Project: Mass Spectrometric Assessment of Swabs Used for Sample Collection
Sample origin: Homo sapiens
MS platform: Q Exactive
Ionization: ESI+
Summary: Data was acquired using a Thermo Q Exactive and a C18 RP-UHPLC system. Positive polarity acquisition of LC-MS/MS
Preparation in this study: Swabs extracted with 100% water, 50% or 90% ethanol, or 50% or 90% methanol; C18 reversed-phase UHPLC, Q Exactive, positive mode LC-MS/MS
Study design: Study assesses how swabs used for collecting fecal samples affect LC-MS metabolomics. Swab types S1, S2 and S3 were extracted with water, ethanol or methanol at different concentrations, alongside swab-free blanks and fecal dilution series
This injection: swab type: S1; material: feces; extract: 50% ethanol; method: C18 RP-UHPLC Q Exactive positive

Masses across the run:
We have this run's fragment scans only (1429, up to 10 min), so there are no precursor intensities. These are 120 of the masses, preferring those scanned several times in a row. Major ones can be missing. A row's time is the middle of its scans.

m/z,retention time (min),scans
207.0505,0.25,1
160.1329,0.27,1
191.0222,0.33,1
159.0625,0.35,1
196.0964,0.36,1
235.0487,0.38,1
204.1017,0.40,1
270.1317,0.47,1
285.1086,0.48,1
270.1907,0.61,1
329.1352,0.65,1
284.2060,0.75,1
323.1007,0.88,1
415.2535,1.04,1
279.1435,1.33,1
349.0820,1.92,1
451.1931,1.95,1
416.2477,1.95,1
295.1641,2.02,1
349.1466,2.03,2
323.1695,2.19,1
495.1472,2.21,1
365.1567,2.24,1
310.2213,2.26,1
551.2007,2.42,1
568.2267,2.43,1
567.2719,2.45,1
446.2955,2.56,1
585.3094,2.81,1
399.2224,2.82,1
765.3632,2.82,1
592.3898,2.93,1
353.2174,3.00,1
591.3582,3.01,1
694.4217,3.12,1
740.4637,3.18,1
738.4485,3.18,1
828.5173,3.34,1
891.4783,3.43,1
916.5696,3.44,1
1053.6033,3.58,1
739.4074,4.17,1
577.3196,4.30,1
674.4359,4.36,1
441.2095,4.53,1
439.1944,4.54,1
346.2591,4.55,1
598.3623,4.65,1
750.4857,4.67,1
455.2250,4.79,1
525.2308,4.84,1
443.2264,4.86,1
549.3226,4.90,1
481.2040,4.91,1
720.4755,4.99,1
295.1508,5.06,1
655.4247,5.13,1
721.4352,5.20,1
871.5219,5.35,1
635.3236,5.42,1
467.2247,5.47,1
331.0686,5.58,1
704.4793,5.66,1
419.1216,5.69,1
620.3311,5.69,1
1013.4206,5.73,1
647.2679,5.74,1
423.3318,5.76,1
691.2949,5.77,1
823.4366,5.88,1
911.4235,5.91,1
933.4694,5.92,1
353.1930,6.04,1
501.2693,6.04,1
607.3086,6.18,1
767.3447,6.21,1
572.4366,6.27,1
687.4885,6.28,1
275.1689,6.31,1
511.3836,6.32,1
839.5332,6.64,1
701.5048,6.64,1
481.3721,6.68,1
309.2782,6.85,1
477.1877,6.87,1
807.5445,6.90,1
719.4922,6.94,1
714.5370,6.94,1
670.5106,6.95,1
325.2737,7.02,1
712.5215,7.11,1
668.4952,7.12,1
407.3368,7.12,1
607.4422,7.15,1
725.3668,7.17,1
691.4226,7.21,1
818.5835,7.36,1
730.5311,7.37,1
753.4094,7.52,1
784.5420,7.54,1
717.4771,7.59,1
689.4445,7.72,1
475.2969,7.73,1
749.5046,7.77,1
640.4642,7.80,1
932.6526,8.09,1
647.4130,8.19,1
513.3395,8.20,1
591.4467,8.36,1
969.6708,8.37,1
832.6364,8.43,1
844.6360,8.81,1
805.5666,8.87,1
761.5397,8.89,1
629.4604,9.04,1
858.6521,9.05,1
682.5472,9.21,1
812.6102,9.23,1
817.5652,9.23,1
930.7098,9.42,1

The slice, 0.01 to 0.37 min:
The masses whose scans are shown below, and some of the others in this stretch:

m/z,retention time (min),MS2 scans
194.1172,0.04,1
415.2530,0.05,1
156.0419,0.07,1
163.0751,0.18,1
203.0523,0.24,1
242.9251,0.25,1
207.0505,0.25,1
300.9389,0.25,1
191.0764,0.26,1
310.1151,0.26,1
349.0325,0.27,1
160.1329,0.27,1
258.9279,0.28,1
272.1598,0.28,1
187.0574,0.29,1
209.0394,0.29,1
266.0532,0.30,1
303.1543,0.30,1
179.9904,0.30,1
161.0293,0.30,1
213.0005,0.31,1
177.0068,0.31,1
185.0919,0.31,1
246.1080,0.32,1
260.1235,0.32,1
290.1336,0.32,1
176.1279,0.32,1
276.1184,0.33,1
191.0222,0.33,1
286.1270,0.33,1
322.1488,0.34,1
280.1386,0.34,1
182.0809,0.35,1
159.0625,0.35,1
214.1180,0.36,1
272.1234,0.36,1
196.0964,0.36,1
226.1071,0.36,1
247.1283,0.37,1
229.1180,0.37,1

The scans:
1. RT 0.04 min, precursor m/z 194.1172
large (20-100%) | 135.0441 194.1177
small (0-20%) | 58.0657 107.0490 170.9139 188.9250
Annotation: Precursor loses C3H9N to 135.0441. [M]+ of C11H16NO2; a weak lead is (4-carboxyphenyl)methyl-trimethylazanium, C[N+](C)(C)Cc1ccc(C(=O)O)cc1 or something close to it. Estimated probability 0.52.
Chance of each structure for C11H16NO2 [M]+:
(4-carboxyphenyl)methyl-trimethylazanium, C[N+](C)(C)Cc1ccc(C(=O)O)cc1, p=0.35
(3-carboxyphenyl)methyl-trimethylazanium, C[N+](C)(C)Cc1cccc(C(=O)O)c1, p=0.06
not listed, p=0.59

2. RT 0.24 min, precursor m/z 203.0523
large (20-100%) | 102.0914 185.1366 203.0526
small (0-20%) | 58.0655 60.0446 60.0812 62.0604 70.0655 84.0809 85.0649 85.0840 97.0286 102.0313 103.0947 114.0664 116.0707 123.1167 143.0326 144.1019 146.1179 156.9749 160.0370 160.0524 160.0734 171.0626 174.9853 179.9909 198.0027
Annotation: No formula scored well. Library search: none.

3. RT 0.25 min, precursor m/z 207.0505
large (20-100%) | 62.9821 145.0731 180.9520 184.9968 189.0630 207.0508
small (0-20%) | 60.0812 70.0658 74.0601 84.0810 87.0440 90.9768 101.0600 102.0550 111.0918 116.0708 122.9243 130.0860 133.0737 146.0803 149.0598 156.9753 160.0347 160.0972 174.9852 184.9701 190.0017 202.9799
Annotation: Low-mass fragments fit 102.0550 C4H8NO2+, 101.0600 C5H9O2+, 87.0440 C4H7O2+. No formula scored well. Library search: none.

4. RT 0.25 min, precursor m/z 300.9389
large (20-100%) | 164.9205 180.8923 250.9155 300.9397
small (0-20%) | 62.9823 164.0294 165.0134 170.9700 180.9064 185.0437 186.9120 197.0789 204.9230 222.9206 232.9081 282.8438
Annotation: Likely inorganic or metal-containing ion. Estimated probability 0.80.

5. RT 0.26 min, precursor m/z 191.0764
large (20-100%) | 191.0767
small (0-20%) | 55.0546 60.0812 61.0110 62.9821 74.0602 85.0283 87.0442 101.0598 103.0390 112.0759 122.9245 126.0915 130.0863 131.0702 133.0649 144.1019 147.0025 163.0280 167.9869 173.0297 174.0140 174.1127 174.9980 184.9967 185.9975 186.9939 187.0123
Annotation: No formula scored well. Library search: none.

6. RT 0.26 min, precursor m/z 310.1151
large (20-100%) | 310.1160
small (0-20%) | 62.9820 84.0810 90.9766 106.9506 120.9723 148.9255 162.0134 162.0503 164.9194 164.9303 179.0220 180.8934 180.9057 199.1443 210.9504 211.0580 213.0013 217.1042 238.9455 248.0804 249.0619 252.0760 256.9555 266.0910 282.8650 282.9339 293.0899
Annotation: Precursor loses NH3 to 293.0899. Low-mass fragments fit 84.0810 C5H10N+. No formula scored well. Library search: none.

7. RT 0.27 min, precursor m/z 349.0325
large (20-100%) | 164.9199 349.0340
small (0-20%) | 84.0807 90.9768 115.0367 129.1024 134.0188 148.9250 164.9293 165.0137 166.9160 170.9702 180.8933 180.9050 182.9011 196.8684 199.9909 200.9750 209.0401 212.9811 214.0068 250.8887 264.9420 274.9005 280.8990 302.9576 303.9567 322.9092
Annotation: Likely inorganic or metal-containing ion. Estimated probability 0.80.

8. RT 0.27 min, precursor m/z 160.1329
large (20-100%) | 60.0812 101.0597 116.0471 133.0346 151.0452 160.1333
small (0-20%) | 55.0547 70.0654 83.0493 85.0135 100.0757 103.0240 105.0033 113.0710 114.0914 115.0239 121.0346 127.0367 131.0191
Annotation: Precursor loses C3H9N to 101.0597. Composition C8H18NO2+; not identified further. This scan alone may not settle the call.

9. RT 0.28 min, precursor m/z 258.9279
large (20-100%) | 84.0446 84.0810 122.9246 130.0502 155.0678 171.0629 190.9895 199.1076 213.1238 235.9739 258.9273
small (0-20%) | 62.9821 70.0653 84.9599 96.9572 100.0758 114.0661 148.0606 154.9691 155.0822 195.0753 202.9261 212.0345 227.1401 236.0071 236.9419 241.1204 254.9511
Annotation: No formula scored well. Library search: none.

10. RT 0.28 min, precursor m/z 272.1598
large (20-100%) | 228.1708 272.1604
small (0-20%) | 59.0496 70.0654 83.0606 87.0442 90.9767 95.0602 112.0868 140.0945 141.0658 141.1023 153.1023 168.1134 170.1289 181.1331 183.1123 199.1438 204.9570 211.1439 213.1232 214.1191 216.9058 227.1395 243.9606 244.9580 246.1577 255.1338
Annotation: Precursor loses CO2 to 228.1708, CH3NO to 227.1395. Best ion formula, uncertain: C12H22N3O4+. This scan alone may not settle the call. Estimated probability 0.89.

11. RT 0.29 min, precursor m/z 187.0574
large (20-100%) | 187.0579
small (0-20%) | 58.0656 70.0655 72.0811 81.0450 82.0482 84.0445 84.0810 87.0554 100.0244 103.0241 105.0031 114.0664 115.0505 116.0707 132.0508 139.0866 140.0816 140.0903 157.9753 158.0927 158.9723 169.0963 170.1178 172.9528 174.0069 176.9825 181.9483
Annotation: Low-mass fragments fit 115.0505 C4H7N2O2+, 114.0664 C4H8N3O+, 84.0445 C4H6NO+, 81.0450 C4H5N2+. No formula scored well. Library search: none.

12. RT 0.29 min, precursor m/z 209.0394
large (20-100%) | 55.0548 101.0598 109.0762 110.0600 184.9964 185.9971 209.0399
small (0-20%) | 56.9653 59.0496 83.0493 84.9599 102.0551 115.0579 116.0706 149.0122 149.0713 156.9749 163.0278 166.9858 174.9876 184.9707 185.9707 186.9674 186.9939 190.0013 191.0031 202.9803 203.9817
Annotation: Low-mass fragments fit 110.0600 C6H8NO+, 83.0493 C5H7O+, 55.0548 C4H7+. No formula scored well. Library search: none.

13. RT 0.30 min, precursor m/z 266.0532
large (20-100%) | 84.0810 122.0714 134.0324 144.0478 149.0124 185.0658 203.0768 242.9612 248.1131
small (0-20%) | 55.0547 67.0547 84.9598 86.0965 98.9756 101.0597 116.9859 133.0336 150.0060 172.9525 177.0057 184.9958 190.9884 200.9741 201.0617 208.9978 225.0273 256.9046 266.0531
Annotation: Low-mass fragments fit 122.0714 C6H8N3+, 101.0597 C5H9O2+, 86.0965 C5H12N+, 84.0810 C5H10N+, 55.0547 C4H7+. No formula scored well. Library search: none.

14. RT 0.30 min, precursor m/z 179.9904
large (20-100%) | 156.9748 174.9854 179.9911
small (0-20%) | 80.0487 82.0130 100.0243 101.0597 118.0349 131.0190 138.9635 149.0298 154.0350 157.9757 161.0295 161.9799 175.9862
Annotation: Likely inorganic or metal-containing ion. Estimated probability 0.80.

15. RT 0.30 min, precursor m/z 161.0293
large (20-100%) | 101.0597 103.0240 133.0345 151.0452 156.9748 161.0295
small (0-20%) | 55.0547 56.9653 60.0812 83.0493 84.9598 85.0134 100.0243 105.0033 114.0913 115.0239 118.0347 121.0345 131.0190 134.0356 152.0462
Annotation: Reads as magnesium adduct ion (MgC4H9O5+). Estimated probability 0.94.

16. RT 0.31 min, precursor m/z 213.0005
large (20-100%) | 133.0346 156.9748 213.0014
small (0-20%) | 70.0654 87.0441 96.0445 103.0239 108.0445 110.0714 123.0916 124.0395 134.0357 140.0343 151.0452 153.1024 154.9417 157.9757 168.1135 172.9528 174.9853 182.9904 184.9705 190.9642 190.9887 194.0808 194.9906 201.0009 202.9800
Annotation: Precursor loses CH2O to 182.9904, HPO3 to 133.0346. No formula scored well. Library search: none.

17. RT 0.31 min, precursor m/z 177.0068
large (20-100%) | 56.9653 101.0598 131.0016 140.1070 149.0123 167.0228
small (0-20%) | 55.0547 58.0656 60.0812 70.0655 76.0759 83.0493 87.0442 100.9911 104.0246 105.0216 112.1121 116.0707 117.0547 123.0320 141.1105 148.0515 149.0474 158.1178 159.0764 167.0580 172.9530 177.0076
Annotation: Reads as calcium adduct ion (CaC4H9O5+). Estimated probability 0.83.

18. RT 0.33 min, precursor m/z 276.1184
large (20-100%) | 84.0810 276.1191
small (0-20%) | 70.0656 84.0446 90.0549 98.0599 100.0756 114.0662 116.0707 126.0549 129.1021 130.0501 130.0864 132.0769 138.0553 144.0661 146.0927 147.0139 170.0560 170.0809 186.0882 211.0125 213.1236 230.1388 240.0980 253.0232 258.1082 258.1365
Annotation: Precursor loses H2O to 258.1082, 2 H2O to 240.0980, C6H10O5 to 114.0662. Best ion formula, uncertain: C10H18N3O6+. The call may need more than this one scan. Estimated probability 0.54.

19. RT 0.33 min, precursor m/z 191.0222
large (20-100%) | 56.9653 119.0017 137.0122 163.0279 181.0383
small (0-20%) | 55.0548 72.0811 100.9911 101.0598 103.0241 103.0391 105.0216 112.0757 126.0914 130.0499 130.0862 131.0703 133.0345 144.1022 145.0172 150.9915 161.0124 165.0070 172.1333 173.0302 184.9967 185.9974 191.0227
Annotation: Reads as calcium adduct ion (CaC5H11O5+). Estimated probability 0.94.

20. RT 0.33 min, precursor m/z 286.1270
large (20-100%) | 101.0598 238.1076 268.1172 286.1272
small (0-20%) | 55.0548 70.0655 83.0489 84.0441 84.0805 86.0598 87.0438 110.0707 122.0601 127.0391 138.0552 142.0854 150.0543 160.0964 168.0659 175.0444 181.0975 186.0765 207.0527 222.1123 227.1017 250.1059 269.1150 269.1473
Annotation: Precursor loses H2O to 268.1172, 2 H2O to 250.1059, CH2O2 + H2O to 222.1123, C8H13NO5 to 83.0489. Best ion formula, uncertain: C11H21NNaO6+. This ion alone may not settle the call. Estimated probability 0.89.

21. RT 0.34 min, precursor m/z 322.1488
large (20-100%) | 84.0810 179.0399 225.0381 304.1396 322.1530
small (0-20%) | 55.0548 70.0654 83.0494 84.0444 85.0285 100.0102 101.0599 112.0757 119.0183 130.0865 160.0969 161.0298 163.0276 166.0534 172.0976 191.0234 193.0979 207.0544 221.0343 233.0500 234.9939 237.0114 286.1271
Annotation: Precursor loses H2O to 304.1396, C6H10O5 to 160.0969. Low-mass fragments fit 130.0865 C6H12NO2+, 101.0599 C5H9O2+, 84.0810 C5H10N+, 84.0444 C4H6NO+, 70.0654 C4H8N+. No formula scored well. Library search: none.

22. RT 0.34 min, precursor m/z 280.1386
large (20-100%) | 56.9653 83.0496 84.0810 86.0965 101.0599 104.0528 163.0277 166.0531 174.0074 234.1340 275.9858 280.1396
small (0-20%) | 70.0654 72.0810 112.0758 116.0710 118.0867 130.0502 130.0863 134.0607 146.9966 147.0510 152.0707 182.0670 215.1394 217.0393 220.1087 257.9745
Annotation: Precursor loses CH2O2 to 234.1340, C6H10O5 to 118.0867. Ion C11H22NO7+, likely [M+H]+ of C11H21NO7; structure open. Estimated probability 0.76.

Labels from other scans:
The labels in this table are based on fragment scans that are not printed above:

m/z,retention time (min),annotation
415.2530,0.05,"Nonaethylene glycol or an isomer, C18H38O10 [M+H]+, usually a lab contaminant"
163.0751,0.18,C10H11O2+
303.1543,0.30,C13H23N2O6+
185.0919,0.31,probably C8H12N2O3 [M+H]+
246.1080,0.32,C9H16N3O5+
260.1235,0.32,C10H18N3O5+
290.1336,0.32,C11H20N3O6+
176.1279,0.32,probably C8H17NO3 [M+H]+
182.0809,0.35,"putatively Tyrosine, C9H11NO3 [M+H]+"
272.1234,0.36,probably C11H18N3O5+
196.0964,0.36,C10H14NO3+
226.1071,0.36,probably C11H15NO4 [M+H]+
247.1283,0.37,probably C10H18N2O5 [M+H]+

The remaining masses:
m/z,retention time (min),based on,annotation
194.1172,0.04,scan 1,"tentatively (4-carboxyphenyl)methyl-trimethylazanium or an isomer, C11H16NO2 [M]+, usually a lab contaminant"
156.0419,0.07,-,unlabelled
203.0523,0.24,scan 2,unlabelled
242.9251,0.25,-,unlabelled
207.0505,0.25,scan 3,unlabelled
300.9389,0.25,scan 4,probably an inorganic or metal-containing ion
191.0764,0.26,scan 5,unlabelled
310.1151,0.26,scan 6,unlabelled
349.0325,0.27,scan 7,probably an inorganic or metal-containing ion
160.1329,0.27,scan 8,probably C8H18NO2+
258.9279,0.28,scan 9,unlabelled
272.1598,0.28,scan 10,tentatively C12H22N3O4+
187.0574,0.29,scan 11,unlabelled
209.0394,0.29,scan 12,unlabelled
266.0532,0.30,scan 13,unlabelled
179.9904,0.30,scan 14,probably an inorganic or metal-containing ion
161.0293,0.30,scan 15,probably a magnesium adduct ion
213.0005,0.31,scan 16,unlabelled
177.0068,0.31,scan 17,probably a calcium adduct ion
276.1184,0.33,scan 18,tentatively C10H18N3O6+
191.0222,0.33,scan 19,probably a calcium adduct ion
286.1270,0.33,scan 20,tentatively C11H21NNaO6+
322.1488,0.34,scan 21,unlabelled
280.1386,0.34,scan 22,probably C11H21NO7 [M+H]+
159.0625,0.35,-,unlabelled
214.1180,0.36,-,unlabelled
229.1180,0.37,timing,probably [M+H-H2O]+ of the molecule that gives 247.1283 (C10H18N2O5)

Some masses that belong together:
- At 0.37 min, 2 masses probably come from one molecule, C10H18N2O5: 247.1283 [M+H]+ and 229.1180 [M+H-H2O]+.